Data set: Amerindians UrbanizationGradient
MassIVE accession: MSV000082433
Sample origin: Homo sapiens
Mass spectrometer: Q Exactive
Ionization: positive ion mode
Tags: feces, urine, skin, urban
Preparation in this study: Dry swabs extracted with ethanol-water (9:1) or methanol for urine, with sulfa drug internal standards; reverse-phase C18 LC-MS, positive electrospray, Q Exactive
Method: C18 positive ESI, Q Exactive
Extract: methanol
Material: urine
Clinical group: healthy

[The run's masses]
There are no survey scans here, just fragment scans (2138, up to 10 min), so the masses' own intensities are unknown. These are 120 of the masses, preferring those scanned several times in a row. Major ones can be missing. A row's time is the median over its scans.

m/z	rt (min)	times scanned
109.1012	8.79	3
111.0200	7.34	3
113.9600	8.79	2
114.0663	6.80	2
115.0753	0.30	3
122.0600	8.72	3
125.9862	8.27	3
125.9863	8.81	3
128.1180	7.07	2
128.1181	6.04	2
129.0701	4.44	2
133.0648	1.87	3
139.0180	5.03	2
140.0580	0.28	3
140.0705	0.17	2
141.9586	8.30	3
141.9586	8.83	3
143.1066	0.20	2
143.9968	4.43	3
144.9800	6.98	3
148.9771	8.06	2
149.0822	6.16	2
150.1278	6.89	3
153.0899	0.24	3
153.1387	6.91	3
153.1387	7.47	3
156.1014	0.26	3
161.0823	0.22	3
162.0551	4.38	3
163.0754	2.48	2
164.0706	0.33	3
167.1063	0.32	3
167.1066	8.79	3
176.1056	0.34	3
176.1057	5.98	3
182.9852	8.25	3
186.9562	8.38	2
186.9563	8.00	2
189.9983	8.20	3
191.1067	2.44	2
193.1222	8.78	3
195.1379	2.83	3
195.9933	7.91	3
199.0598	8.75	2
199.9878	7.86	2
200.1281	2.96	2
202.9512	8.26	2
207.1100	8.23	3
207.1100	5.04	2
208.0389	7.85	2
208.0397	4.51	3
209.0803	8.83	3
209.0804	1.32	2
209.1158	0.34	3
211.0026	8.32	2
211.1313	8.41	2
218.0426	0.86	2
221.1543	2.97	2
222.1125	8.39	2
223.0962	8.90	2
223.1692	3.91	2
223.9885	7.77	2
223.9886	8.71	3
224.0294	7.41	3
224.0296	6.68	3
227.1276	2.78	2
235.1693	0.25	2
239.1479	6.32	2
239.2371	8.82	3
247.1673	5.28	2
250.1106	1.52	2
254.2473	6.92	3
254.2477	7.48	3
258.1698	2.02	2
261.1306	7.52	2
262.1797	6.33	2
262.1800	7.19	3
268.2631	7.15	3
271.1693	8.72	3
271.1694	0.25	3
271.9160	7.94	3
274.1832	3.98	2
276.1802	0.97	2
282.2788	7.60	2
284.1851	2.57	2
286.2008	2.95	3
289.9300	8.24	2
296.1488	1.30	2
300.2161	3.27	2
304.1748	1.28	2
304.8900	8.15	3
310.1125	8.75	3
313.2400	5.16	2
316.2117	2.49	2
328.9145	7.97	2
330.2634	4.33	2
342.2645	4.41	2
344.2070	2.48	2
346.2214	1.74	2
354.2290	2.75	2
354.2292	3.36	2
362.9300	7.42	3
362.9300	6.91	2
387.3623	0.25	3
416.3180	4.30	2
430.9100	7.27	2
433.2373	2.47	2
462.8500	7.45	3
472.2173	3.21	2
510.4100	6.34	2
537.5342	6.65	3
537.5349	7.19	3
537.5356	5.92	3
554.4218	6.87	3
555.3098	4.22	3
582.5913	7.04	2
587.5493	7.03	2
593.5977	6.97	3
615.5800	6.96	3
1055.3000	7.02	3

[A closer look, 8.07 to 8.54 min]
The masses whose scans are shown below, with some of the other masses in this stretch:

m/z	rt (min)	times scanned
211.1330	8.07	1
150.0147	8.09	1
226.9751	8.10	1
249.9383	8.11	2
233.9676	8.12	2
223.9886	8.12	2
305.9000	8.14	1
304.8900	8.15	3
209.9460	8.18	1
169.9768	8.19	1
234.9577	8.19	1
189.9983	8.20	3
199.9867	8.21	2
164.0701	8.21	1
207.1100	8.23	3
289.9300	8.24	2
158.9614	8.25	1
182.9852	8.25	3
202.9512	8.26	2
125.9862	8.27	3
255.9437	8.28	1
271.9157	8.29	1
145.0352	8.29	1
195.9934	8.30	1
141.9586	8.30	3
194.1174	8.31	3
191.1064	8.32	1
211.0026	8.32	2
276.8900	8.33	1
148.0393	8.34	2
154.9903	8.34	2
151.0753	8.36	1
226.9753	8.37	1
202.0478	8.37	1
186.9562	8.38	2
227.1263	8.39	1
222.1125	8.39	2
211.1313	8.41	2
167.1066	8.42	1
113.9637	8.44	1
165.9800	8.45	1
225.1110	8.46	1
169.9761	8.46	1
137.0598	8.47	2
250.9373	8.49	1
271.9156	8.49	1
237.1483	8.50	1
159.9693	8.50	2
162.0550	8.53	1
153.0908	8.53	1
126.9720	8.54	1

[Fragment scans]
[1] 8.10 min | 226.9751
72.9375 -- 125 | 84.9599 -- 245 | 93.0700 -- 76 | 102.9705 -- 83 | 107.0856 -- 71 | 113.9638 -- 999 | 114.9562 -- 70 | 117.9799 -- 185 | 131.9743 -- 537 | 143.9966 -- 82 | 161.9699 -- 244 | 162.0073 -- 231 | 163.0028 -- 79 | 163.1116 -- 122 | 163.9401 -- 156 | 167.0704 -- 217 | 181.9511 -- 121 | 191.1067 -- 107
Probably not a sample metabolite as such: iron adduct ion, FeC7H6N3ONa+. Estimated probability 0.64.

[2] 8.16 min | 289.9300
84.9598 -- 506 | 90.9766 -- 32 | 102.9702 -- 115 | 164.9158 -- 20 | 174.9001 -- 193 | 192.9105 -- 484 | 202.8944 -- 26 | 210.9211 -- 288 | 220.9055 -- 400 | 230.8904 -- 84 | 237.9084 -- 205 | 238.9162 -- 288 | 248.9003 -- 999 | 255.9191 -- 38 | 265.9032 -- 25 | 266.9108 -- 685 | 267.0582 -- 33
Reads as inorganic or metal-containing ion. Estimated probability 0.80.

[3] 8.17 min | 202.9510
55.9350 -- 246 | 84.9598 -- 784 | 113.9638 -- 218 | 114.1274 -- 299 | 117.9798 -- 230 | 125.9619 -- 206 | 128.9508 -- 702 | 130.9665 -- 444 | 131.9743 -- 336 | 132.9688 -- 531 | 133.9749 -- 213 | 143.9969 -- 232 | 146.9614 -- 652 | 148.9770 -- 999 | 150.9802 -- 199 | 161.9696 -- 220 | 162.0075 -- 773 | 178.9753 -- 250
Reads as inorganic or metal-containing ion. Estimated probability 0.80.

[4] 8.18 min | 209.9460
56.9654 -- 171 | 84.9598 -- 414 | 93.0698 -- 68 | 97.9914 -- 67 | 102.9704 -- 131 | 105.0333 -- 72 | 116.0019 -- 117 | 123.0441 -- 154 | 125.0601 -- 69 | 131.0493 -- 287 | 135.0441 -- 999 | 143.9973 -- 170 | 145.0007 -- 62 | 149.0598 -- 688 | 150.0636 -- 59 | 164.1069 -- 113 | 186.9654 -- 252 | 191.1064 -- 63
Reads as inorganic or metal-containing ion. A better scan would help confirm this. Estimated probability 0.76.

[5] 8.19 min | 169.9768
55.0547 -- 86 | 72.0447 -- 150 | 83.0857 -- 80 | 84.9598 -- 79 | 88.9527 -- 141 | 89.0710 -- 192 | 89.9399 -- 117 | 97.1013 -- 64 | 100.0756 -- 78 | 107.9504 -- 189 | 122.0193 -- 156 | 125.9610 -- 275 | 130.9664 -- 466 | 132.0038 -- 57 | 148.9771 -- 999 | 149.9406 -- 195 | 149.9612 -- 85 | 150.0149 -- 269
Reads as inorganic or metal-containing ion. Estimated probability 0.80.

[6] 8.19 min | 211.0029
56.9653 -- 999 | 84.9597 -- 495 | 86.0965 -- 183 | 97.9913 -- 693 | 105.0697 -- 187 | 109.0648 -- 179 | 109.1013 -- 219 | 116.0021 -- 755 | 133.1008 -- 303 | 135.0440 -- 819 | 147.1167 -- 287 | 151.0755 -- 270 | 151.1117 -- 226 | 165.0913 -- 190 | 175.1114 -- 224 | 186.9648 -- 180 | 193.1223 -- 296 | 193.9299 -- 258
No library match. No confident formula.

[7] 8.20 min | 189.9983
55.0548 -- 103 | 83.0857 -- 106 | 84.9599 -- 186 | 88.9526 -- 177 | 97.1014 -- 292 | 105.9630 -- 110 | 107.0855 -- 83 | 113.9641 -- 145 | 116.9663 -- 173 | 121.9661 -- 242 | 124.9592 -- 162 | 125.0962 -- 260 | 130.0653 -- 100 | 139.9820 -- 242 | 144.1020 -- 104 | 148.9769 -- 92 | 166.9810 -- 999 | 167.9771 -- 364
Reads as inorganic or metal-containing ion. Estimated probability 0.80.

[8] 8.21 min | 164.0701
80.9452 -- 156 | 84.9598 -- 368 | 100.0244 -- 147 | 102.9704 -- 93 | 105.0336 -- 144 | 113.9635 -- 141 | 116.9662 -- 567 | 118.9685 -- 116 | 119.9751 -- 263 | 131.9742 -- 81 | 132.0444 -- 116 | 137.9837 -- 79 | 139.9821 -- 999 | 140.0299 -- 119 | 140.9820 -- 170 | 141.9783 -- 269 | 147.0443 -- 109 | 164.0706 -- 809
Composition C9H10NO2+; not identified further. A better scan would help confirm this. Some main peaks are unassigned, so the spectrum may be mixed.

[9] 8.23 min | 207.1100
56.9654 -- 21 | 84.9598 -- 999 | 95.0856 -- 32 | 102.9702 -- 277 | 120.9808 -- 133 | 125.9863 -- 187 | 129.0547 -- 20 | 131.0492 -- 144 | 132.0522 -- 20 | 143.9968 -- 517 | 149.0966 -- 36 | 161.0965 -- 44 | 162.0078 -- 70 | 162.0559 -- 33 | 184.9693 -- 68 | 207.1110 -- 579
Tentative composition C9H16N2NaO2+. Another ion of the same compound would help confirm this. Some main peaks are unassigned, so the spectrum may be mixed.

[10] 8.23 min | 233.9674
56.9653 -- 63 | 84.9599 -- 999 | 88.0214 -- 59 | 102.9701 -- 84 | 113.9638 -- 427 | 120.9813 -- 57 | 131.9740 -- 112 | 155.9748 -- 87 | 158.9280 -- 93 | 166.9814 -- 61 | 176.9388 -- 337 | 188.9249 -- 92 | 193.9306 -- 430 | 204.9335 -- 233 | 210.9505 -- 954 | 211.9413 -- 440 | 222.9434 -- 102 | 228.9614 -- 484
Reads as inorganic or metal-containing ion. Estimated probability 0.80.

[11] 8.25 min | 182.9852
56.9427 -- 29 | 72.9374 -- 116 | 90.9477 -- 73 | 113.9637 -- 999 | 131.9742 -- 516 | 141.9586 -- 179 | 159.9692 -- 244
Reads as inorganic or metal-containing ion. Estimated probability 0.80.

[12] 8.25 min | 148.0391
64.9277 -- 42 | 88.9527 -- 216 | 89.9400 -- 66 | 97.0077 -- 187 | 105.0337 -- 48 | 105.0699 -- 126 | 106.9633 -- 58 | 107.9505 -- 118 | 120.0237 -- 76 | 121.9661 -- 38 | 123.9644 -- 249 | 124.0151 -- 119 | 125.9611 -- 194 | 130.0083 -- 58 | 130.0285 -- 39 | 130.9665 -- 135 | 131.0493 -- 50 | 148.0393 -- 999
Composition C8H6NO2+; not identified further. A better scan would help confirm this.

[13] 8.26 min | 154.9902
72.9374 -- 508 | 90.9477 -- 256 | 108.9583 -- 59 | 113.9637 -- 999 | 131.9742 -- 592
Reads as inorganic or metal-containing ion. Estimated probability 0.80.

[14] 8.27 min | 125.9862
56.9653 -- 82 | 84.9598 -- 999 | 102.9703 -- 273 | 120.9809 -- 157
Probably not a sample metabolite as such: calcium adduct ion, CaC3H4NO2+. Estimated probability 0.65.

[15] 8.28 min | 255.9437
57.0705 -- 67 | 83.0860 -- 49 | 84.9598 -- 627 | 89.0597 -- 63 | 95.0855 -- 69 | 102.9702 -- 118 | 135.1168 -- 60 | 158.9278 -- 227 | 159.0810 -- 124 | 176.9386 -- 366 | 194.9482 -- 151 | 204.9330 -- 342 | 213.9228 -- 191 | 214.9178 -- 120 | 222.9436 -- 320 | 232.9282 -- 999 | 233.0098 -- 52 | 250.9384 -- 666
Reads as inorganic or metal-containing ion. Estimated probability 0.80.

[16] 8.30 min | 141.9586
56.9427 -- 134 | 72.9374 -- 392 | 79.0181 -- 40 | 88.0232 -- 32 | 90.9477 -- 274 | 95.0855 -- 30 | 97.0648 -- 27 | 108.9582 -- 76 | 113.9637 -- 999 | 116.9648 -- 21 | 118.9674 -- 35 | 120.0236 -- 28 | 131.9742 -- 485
Reads as inorganic or metal-containing ion. Estimated probability 0.80.

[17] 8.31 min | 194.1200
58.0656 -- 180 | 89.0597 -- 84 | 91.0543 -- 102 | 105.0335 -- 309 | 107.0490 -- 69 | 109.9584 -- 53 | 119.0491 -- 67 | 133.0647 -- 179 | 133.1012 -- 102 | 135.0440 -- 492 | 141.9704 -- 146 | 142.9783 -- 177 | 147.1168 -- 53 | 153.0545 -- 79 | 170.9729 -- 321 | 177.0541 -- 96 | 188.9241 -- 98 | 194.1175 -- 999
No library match. No confident formula. Small ions: 89.0597 C4H9O2+, 58.0656 C3H8N+.

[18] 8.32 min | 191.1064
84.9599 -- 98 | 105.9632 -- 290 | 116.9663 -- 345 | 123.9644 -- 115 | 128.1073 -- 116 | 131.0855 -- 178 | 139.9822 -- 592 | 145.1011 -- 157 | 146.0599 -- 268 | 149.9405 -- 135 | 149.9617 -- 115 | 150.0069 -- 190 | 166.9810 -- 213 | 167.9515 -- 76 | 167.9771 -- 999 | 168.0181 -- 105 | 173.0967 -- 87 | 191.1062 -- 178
Fragment formulas: 145.1011 C11H13+, 131.0855 C10H11+. Tentative composition C12H15O2+. Some main peaks are unassigned, so the spectrum may be mixed.

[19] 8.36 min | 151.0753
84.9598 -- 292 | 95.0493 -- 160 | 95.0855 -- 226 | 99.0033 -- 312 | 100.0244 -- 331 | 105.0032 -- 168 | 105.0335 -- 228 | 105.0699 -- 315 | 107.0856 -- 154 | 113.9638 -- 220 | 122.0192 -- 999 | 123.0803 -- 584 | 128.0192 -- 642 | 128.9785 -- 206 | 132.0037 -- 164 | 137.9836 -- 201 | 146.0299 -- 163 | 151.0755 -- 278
Fragments: 123.0803 C8H11O+, 105.0699 C8H9+, 105.0335 C7H5O+, 95.0855 C7H11+. Composition C9H11O2+; not identified further. Possibly formed in the source. Some main peaks are unassigned, so the spectrum may be mixed.

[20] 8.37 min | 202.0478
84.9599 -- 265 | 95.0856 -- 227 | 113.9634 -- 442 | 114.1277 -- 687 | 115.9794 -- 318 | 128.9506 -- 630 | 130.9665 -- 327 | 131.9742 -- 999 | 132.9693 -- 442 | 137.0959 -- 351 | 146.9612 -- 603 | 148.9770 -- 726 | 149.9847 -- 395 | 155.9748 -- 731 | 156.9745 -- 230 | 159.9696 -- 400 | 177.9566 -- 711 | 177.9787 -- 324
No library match. No confident formula.

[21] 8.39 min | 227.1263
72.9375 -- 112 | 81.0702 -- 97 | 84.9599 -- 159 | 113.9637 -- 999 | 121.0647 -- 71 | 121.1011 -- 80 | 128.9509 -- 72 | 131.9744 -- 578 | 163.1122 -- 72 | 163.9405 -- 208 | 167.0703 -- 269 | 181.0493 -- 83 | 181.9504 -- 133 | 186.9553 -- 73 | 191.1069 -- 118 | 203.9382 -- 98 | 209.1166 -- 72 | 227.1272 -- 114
Tentative composition C12H19O4+. A better scan would help confirm this. Some main peaks are unassigned, so the spectrum may be mixed.

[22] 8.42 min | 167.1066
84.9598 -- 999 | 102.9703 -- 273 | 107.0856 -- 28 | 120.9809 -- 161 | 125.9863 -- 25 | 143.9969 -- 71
Tentative composition C10H15O2+. Some main peaks are unassigned, so the spectrum may be mixed.

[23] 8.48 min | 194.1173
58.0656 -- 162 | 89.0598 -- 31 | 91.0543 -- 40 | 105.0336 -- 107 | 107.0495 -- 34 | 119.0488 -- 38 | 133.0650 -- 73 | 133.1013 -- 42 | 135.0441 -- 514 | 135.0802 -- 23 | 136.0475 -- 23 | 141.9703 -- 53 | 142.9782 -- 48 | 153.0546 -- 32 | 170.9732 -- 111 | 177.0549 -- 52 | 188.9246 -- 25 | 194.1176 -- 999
Fragments: 135.0441 C8H7O2+, 133.0650 C9H9O+, 105.0336 C7H5O+, 58.0656 C3H8N+. Composition C11H16NO2+; not identified further. Estimated probability 0.99.
Ranked candidates:
4-[2-(methylamino)propyl]benzoic acid, CNC(C)Cc1ccc(C(=O)O)cc1 as [M+H]+ (0.06)
3,4-Methylenedioxy-N-methylamphetamine (MDMA), CNC(C)Cc1ccc2c(c1)OCO2 as [M+H]+ (0.06)
(4-carboxyphenyl)methyl-trimethylazanium, C[N+](C)(C)Cc1ccc(C(=O)O)cc1 as [M]+ (0.05)
other (0.83)

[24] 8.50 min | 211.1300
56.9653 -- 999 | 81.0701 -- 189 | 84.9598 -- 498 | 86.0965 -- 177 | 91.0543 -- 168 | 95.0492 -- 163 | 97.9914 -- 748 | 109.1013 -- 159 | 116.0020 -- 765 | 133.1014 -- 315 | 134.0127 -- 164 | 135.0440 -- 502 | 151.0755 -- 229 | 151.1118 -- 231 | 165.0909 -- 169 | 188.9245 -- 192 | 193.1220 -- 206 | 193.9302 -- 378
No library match. No confident formula. Small ions: 86.0965 C5H12N+.

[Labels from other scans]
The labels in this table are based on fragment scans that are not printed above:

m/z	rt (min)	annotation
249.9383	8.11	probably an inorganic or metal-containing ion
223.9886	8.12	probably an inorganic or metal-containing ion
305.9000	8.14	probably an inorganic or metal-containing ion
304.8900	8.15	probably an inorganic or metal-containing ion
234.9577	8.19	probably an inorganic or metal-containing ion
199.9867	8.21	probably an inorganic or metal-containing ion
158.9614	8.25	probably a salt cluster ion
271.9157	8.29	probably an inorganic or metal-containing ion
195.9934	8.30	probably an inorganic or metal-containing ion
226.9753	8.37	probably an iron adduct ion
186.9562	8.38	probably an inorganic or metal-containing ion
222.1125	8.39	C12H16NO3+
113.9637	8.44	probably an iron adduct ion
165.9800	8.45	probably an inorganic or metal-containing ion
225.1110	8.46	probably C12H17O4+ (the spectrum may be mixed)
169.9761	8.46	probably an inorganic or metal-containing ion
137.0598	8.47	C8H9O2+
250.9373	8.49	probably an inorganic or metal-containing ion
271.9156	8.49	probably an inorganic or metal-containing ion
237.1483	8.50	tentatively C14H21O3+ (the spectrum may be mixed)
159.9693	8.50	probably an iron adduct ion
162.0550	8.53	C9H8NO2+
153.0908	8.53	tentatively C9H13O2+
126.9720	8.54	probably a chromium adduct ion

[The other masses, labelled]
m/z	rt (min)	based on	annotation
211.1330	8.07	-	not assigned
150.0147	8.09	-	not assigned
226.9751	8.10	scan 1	probably an iron adduct ion
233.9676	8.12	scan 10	probably an inorganic or metal-containing ion
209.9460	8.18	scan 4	probably an inorganic or metal-containing ion
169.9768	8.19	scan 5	probably an inorganic or metal-containing ion
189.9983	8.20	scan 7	probably an inorganic or metal-containing ion
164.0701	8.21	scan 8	probably C9H10NO2+ (the spectrum may be mixed)
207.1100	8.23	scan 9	tentatively C9H16N2NaO2+ (the spectrum may be mixed)
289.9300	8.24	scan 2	probably an inorganic or metal-containing ion
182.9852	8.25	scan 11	probably an inorganic or metal-containing ion
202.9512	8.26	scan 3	probably an inorganic or metal-containing ion
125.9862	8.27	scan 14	probably a calcium adduct ion
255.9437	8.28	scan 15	probably an inorganic or metal-containing ion
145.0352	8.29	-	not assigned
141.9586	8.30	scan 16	probably an inorganic or metal-containing ion
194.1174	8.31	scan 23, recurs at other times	C11H16NO2+ (perhaps background, or a peak's tail)
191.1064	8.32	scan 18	tentatively C12H15O2+ (the spectrum may be mixed)
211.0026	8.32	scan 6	not assigned
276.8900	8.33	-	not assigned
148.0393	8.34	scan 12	probably C8H6NO2+
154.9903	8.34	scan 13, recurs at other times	probably an inorganic or metal-containing ion (perhaps background, or a peak's tail)
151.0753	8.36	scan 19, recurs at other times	probably C9H11O2+ (the spectrum may be mixed) (perhaps background, or a peak's tail)
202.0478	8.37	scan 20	not assigned
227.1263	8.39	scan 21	tentatively C12H19O4+ (the spectrum may be mixed)
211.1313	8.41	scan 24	not assigned
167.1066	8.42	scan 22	tentatively C10H15O2+ (the spectrum may be mixed)